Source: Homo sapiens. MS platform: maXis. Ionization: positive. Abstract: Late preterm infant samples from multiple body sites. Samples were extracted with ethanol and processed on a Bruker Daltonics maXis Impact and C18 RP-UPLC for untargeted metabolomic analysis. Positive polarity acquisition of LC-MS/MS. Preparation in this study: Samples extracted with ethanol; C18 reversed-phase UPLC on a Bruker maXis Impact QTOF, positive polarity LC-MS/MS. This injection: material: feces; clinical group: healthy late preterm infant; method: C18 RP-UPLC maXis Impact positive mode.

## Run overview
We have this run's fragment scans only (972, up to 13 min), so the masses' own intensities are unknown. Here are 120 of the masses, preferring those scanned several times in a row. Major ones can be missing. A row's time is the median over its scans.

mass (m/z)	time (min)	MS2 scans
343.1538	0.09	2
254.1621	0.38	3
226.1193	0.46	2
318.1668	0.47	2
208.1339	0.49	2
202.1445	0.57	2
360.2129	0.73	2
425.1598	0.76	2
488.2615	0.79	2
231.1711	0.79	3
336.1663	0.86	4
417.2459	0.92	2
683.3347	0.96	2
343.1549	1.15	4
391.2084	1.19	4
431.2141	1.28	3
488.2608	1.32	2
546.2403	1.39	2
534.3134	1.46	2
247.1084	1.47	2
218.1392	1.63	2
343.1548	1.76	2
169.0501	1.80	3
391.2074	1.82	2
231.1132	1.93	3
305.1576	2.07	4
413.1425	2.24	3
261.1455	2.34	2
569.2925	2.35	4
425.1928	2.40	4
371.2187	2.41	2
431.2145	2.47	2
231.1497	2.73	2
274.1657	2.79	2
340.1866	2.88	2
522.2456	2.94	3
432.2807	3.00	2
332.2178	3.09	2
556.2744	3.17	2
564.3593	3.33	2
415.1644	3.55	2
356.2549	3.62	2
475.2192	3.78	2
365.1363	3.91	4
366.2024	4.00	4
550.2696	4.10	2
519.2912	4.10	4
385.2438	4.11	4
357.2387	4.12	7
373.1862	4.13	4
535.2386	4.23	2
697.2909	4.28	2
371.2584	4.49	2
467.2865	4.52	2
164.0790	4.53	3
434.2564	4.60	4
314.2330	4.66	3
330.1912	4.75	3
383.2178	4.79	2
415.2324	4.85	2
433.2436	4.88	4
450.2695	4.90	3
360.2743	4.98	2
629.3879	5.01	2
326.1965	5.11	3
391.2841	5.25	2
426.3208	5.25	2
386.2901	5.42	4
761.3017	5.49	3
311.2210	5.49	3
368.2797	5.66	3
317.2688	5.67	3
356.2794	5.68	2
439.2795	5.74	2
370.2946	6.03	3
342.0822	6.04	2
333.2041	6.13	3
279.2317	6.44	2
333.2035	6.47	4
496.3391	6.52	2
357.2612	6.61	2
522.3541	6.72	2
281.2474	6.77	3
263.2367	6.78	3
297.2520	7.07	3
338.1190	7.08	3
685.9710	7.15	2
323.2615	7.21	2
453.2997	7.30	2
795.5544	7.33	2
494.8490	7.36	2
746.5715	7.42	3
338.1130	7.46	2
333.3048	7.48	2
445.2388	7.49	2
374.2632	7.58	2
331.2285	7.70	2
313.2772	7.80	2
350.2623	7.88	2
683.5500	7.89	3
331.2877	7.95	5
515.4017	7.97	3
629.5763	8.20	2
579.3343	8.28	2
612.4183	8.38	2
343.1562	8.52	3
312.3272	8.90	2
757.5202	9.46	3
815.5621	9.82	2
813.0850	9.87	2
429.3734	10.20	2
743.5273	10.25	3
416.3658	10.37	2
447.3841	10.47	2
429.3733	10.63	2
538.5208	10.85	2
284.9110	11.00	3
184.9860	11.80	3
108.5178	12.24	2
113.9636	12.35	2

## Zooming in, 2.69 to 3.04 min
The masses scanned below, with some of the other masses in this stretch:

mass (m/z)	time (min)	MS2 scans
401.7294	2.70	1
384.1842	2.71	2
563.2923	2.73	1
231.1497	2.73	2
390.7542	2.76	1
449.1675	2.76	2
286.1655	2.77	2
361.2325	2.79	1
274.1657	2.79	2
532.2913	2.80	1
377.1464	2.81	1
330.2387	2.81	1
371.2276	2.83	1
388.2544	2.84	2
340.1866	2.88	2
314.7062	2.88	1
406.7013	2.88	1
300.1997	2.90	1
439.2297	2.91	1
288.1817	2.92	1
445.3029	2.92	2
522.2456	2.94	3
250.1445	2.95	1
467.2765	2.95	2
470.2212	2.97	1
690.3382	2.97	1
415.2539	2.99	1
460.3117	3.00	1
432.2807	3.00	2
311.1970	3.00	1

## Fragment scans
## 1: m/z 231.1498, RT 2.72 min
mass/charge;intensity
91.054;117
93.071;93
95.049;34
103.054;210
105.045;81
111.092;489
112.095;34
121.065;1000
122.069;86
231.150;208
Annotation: Composition C14H19N2O+; not identified further. (p = 0.99).
Peaks:
- 91.054 C7H7+
- 93.071 C7H9+
- 103.054 C8H7+
- 105.045 C6H5N2+
- 111.092 C6H11N2+
- 121.065 C8H9O+
- 231.150 C14H19N2O+ precursor

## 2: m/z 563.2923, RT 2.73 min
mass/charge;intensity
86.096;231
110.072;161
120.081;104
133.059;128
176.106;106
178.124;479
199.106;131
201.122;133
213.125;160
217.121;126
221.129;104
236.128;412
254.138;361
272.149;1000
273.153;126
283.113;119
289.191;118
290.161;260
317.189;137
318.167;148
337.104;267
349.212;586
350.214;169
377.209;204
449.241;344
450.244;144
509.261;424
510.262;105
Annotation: Precursor loses 3 H2O to 509.261. Low-mass fragments fit 120.081 C8H10N+, 86.096 C5H12N+. No confident formula. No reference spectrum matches.

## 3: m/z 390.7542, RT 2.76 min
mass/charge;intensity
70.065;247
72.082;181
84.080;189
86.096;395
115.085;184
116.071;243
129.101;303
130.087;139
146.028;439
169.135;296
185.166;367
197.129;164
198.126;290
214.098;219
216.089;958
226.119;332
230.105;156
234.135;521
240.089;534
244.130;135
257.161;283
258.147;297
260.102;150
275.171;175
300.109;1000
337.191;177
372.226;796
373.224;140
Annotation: Low-mass fragments fit 116.071 C5H10NO2+, 86.096 C5H12N+, 84.080 C5H10N+, 72.082 C4H10N+, 70.065 C4H8N+. No confident formula. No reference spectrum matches.

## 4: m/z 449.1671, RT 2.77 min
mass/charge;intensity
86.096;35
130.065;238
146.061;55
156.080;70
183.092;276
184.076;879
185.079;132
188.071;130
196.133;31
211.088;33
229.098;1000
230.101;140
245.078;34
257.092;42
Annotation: Low-mass fragments fit 130.065 C9H8N+. Tentative formulas, best first: C20H25N4O8+ 0.14. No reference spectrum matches.

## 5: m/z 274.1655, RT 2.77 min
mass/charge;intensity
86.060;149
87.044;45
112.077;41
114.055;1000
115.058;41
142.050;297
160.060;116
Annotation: Ion C13H24NO5+, likely [M+H]+ of C13H23NO5; structure open. (p = 0.96).
Peaks:
- 86.060 C4H8NO+
- 87.044 C4H7O2+
- 112.077 C6H10NO+
- 114.055 C5H8NO2+
- 142.050 C6H8NO3+
- 160.060 C6H10NO4+
Chance of each structure for C13H23NO5 [M+H]+:
- CCCCCC(=O)CC(NCCCC(=O)O)C(=O)O (in silico), p=0.21
- not listed, p=0.79

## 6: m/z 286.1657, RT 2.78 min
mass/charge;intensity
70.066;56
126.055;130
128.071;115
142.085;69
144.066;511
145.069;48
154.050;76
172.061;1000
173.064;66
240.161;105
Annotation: Ion C14H24NO5+, likely [M+H]+ of C14H23NO5; structure open. (p = 0.94).
Peaks:
- 70.066 C4H8N+
- 126.055 C6H8NO2+
- 128.071 C6H10NO2+
- 142.085 C7H12NO2+
- 144.066 C6H10NO3+
- 154.050 C7H8NO3+
- 172.061 C7H10NO4+
- 240.161 C13H22NO3+ loss of CH2O2

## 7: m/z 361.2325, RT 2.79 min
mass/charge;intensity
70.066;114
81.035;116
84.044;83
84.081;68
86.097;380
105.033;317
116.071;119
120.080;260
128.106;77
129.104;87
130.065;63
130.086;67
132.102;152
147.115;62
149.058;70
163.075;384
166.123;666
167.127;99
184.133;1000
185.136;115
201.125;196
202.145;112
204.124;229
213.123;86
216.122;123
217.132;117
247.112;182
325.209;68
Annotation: Ion C17H33N2O6+, likely [M+H]+ of C17H32N2O6; structure open. (p = 0.85).
Peaks:
- 70.066 C4H8N+
- 81.035 C5H5O+
- 84.044 C4H6NO+
- 84.081 C5H10N+
- 86.097 C5H12N+
- 105.033 C7H5O+
- 116.071 C5H10NO2+
- 120.080 C8H10N+
- 128.106 C7H14NO+
- 130.065 C9H8N+
- 130.086 C6H12NO2+
- 132.102 C6H14NO2+
- 149.058 C9H9O2+
- 163.075 C10H11O2+
- 166.123 C10H16NO+
- 184.133 C10H18NO2+
- 201.125 C9H17N2O3+
- 202.145 C10H20NO3+
- 204.124 C9H18NO4+
- 213.123 C10H17N2O3+
- 216.122 C10H18NO4+

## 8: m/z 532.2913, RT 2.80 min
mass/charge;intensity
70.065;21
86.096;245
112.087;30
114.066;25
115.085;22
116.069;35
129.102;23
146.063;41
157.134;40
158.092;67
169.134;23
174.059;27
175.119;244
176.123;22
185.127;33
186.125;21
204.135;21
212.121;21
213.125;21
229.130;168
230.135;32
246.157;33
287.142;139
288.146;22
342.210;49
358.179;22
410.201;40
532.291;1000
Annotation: Ion formula probably C22H42N7O6S+. (p = 0.66).
Peaks:
- 70.065 C4H8N+
- 86.096 C5H12N+
- 112.087 C5H10N3+
- 114.066 C4H8N3O+
- 129.102 C6H13N2O+
- 146.063 C6H12NOS+
- 157.134 C8H17N2O+
- 158.092 C6H12N3O2+
- 169.134 C9H17N2O+
- 174.059 C7H12NO2S+
- 175.119 C6H15N4O2+
- 186.125 C8H16N3O2+
- 204.135 C8H18N3O3+
- 212.121 C10H18N3S+
- 229.130 C9H17N4O3+
- 246.157 C9H20N5O3+
- 532.291 C22H42N7O6S+ precursor

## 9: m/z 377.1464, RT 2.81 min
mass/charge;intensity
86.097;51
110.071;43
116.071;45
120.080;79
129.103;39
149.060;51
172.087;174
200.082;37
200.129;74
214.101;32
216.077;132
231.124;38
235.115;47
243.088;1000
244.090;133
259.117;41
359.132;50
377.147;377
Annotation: [M+H]+ of C17H20N4O6: Riboflavin, Cc1cc2nc3c(=O)[nH]c(=O)nc-3n(CC(O)C(O)C(O)CO)c2cc1C. (p = 0.90).
Peaks:
- 86.097 C5H12N+
- 110.071 C5H8N3+
- 116.071 C5H10NO2+
- 120.080 C8H10N+
- 149.060 C9H9O2+
- 172.087 C10H10N3+
- 216.077 C11H10N3O2+
- 243.088 C12H11N4O2+ (*n1c2nc(=O)[nH]c(=O)c-2nc2cc(C)c(C)cc21)
- 377.147 C17H21N4O6+ precursor
Chance of each structure for C17H20N4O6 [M+H]+:
- Riboflavin, Cc1cc2nc3c(=O)[nH]c(=O)nc-3n(CC(O)C(O)C(O)CO)c2cc1C, p=0.90
- not listed, p=0.10

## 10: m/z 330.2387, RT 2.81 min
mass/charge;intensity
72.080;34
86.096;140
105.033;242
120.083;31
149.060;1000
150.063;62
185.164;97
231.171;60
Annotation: Low-mass fragments fit 86.096 C5H12N+. Tentative formulas, best first: C16H32N3O4+ 0.29. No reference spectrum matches.

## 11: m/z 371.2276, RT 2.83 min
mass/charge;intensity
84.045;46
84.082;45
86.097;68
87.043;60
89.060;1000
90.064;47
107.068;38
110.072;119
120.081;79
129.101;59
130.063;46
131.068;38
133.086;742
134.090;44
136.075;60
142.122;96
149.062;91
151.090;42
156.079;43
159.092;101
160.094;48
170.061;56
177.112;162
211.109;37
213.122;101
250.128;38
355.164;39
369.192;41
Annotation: Tentatively Octaethylene glycol, OCCOCCOCCOCCOCCOCCOCCOCCO (C16H34O9, [M+H]+). Another ion of the same compound would help confirm this. (p = 0.53).
Peaks:
- 87.043 C4H7O2+
- 89.060 C4H9O2+
- 133.086 C6H13O3+
- 177.112 C8H17O4+

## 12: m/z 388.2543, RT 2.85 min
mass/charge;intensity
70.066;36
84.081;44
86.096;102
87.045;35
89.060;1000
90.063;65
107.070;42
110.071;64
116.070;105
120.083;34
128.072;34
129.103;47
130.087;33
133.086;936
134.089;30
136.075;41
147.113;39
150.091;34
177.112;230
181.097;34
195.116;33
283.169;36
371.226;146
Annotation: Comes out with scan 11, and together they fit one molecule, C16H34O9, as [M+H]+ there and [M+NH4]+ here. [M+NH4]+ of C16H34O9, probably Octaethylene glycol, OCCOCCOCCOCCOCCOCCOCCOCCO. (p = 0.86).
Peaks:
- 89.060 C4H9O2+ (*CCOCCO)
- 107.070 C4H11O3+ (*OCCOCCO)
- 133.086 C6H13O3+ (*CCOCCOCCO)
- 177.112 C8H17O4+ (*CCOCCOCCOCCO)
- 371.226 C16H35O9+ loss of NH3
Chance of each structure for C16H34O9 [M+NH4]+:
- Octaethylene glycol, OCCOCCOCCOCCOCCOCCOCCOCCO, p=0.86
- not listed, p=0.14

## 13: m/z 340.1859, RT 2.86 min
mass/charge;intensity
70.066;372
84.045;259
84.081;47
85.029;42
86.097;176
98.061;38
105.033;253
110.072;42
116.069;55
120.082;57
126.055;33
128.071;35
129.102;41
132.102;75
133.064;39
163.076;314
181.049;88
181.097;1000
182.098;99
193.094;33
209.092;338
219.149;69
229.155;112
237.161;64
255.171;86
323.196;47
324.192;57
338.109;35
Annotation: Ion C16H26N3O5+, likely [M+H]+ of C16H25N3O5; structure open. (p = 0.83).
Peaks:
- 70.066 C4H8N+
- 84.045 C4H6NO+
- 84.081 C5H10N+
- 85.029 C4H5O2+
- 86.097 C5H12N+
- 105.033 C7H5O+
- 110.072 C5H8N3+
- 116.069 C5H10NO2+
- 120.082 C8H10N+
- 129.102 C6H13N2O+
- 132.102 C6H14NO2+
- 163.076 C10H11O2+
- 181.049 C9H9O4+
- 181.097 C9H13N2O2+
- 209.092 C10H13N2O3+
- 219.149 C13H19N2O+
- 229.155 C11H21N2O3+
- 237.161 C13H21N2O2+
- 255.171 C13H23N2O3+ loss of C3H3NO2
Chance of each structure for C16H25N3O5 [M+H]+:
- CC(C)CC(NC(=O)C1CCCN1C(=O)C1CCC(=O)N1)C(=O)O (in silico), p=0.06
- CCC(C)C(NC(=O)C1CCCN1C(=O)C1CCC(=O)N1)C(=O)O (in silico), p=0.05
- not listed, p=0.89

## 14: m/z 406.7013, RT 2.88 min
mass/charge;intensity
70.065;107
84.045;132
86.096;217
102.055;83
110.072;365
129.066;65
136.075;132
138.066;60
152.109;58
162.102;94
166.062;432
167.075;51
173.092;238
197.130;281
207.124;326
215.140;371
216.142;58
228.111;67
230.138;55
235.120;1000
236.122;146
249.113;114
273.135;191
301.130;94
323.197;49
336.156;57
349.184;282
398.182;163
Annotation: Low-mass fragments fit 102.055 C4H8NO2+, 86.096 C5H12N+, 84.045 C4H6NO+, 70.065 C4H8N+. No confident formula. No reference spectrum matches.

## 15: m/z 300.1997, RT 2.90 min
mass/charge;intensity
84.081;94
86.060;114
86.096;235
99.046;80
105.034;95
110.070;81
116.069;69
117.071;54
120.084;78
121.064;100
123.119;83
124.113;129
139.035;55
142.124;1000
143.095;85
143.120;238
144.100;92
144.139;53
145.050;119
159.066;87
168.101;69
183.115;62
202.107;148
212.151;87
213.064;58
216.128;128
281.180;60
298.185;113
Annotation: Ion formula probably C12H30NO7+. This spectrum alone may not be enough to confirm it. (p = 0.56).
Peaks:
- 105.034 C7H5O+
- 117.071 C9H9+
- 121.064 C8H9O+
- 145.050 C6H9O4+
- 159.066 C7H11O4+
- 168.101 C9H14NO2+
- 202.107 C9H16NO4+

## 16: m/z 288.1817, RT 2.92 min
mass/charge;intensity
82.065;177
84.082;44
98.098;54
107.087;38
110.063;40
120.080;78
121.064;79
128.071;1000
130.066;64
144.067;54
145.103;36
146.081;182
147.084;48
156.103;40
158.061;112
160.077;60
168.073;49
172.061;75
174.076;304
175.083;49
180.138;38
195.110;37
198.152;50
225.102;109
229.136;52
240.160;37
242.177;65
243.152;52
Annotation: Ion C14H26NO5+, likely [M+H]+ of C14H25NO5; structure open. A better scan would help confirm this. (p = 0.71).
Peaks:
- 82.065 C5H8N+
- 84.082 C5H10N+
- 98.098 C6H12N+
- 120.080 C8H10N+
- 121.064 C8H9O+
- 128.071 C6H10NO2+
- 130.066 C9H8N+
- 146.081 C6H12NO3+
- 158.061 C10H8NO+
- 172.061 C7H10NO4+
- 174.076 C7H12NO4+
- 242.177 C13H24NO3+ loss of CH2O2

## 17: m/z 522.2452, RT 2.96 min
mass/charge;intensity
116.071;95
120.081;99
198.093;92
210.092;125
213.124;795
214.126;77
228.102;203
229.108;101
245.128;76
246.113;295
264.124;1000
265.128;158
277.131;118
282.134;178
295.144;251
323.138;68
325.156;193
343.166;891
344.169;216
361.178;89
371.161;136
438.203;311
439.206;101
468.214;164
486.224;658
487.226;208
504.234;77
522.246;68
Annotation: Ion C25H36N3O9+, likely [M+H]+ of C25H35N3O9; structure open. (p = 0.93).
Peaks:
- 116.071 C5H10NO2+
- 120.081 C8H10N+
- 198.093 C13H12NO+
- 210.092 C14H12NO+
- 213.124 C10H17N2O3+
- 228.102 C14H14NO2+
- 245.128 C14H17N2O2+
- 246.113 C14H16NO3+
- 264.124 C14H18NO4+
- 282.134 C14H20NO5+
- 295.144 C18H19N2O2+
- 343.166 C19H23N2O4+
- 371.161 C20H23N2O5+
- 438.203 C24H28N3O5+
- 468.214 C25H30N3O6+ loss of 3 H2O
- 486.224 C25H32N3O7+ loss of 2 H2O
- 504.234 C25H34N3O8+ loss of H2O
- 522.246 C25H36N3O9+ precursor
Chance of each structure for C25H35N3O9 [M+H]+:
- O=C(CNC(Cc1ccccc1)C(=O)N1CCCC1C(=O)N1CCCC1C(=O)O)C(O)C(O)C(O)CO (in silico), p=0.14
- O=C(O)C1CCCN1C(=O)C1CCCN1C(=O)C(Cc1ccccc1)NCC1(O)OC(CO)C(O)C1O (in silico), p=0.04
- not listed, p=0.82

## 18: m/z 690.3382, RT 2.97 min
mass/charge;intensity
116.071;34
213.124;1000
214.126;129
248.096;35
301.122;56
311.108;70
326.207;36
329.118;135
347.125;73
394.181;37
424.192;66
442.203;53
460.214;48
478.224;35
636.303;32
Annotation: Tentative formulas, best first: C38H48N3O9+ 0.20. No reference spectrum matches.

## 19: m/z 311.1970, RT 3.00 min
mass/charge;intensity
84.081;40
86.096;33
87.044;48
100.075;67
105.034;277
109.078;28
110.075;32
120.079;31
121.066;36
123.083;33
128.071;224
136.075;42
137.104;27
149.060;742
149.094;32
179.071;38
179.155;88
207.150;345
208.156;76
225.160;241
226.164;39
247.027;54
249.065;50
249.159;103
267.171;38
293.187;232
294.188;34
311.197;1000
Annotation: Composition C16H27N2O4+; not identified further. (p = 0.92).
Peaks:
- 84.081 C5H10N+
- 86.096 C5H12N+
- 87.044 C4H7O2+
- 100.075 C5H10NO+
- 105.034 C7H5O+
- 121.066 C8H9O+
- 128.071 C6H10NO2+
- 136.075 C8H10NO+
- 149.060 C9H9O2+
- 179.071 C10H11O3+
- 179.155 C11H19N2+
- 207.150 C12H19N2O+
- 208.156 C9H22NO4+
- 225.160 C12H21N2O2+ loss of C4H6O2
- 249.159 C14H21N2O2+ loss of C2H6O2
- 267.171 C14H23N2O3+ loss of C2H4O
- 293.187 C16H25N2O3+ loss of H2O
- 311.197 C16H27N2O4+ precursor

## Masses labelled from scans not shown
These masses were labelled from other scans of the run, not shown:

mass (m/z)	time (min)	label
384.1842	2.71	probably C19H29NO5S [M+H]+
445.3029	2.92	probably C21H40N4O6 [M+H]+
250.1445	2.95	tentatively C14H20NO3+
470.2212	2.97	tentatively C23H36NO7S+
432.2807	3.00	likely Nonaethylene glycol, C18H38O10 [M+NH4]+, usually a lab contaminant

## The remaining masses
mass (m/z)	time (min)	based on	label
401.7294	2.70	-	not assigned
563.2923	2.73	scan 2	not assigned
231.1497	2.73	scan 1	C14H19N2O+
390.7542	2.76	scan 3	not assigned
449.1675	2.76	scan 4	not assigned
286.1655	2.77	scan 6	probably C14H23NO5 [M+H]+
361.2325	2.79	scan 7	probably C17H32N2O6 [M+H]+
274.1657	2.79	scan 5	probably C13H23NO5 [M+H]+
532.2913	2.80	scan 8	tentatively C22H42N7O6S+
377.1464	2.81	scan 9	Riboflavin, C17H20N4O6 [M+H]+
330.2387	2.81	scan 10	not assigned
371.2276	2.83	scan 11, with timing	probably [M+H]+ of the molecule that gives 388.2544 (likely Octaethylene glycol), usually a lab contaminant
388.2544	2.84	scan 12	likely Octaethylene glycol, C16H34O9 [M+NH4]+, usually a lab contaminant
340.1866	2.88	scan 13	probably C16H25N3O5 [M+H]+
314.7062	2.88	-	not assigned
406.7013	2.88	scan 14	not assigned
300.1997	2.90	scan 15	tentatively C12H30NO7+
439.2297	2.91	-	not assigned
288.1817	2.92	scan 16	probably C14H25NO5 [M+H]+
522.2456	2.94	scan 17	probably C25H35N3O9 [M+H]+
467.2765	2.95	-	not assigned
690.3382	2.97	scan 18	not assigned
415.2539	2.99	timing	probably [M+H]+ of the molecule that gives 432.2807 (likely Nonaethylene glycol), usually a lab contaminant
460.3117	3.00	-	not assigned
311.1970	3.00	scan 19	C16H27N2O4+

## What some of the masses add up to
- At 2.84 min, 2 masses probably come from one molecule, likely Octaethylene glycol (C16H34O9), usually a lab contaminant: 388.2544 [M+NH4]+ and 371.2276 [M+H]+.
- At 3.00 min, 2 masses probably come from one molecule, likely Nonaethylene glycol (C18H38O10), usually a lab contaminant: 432.2807 [M+NH4]+ and 415.2539 [M+H]+.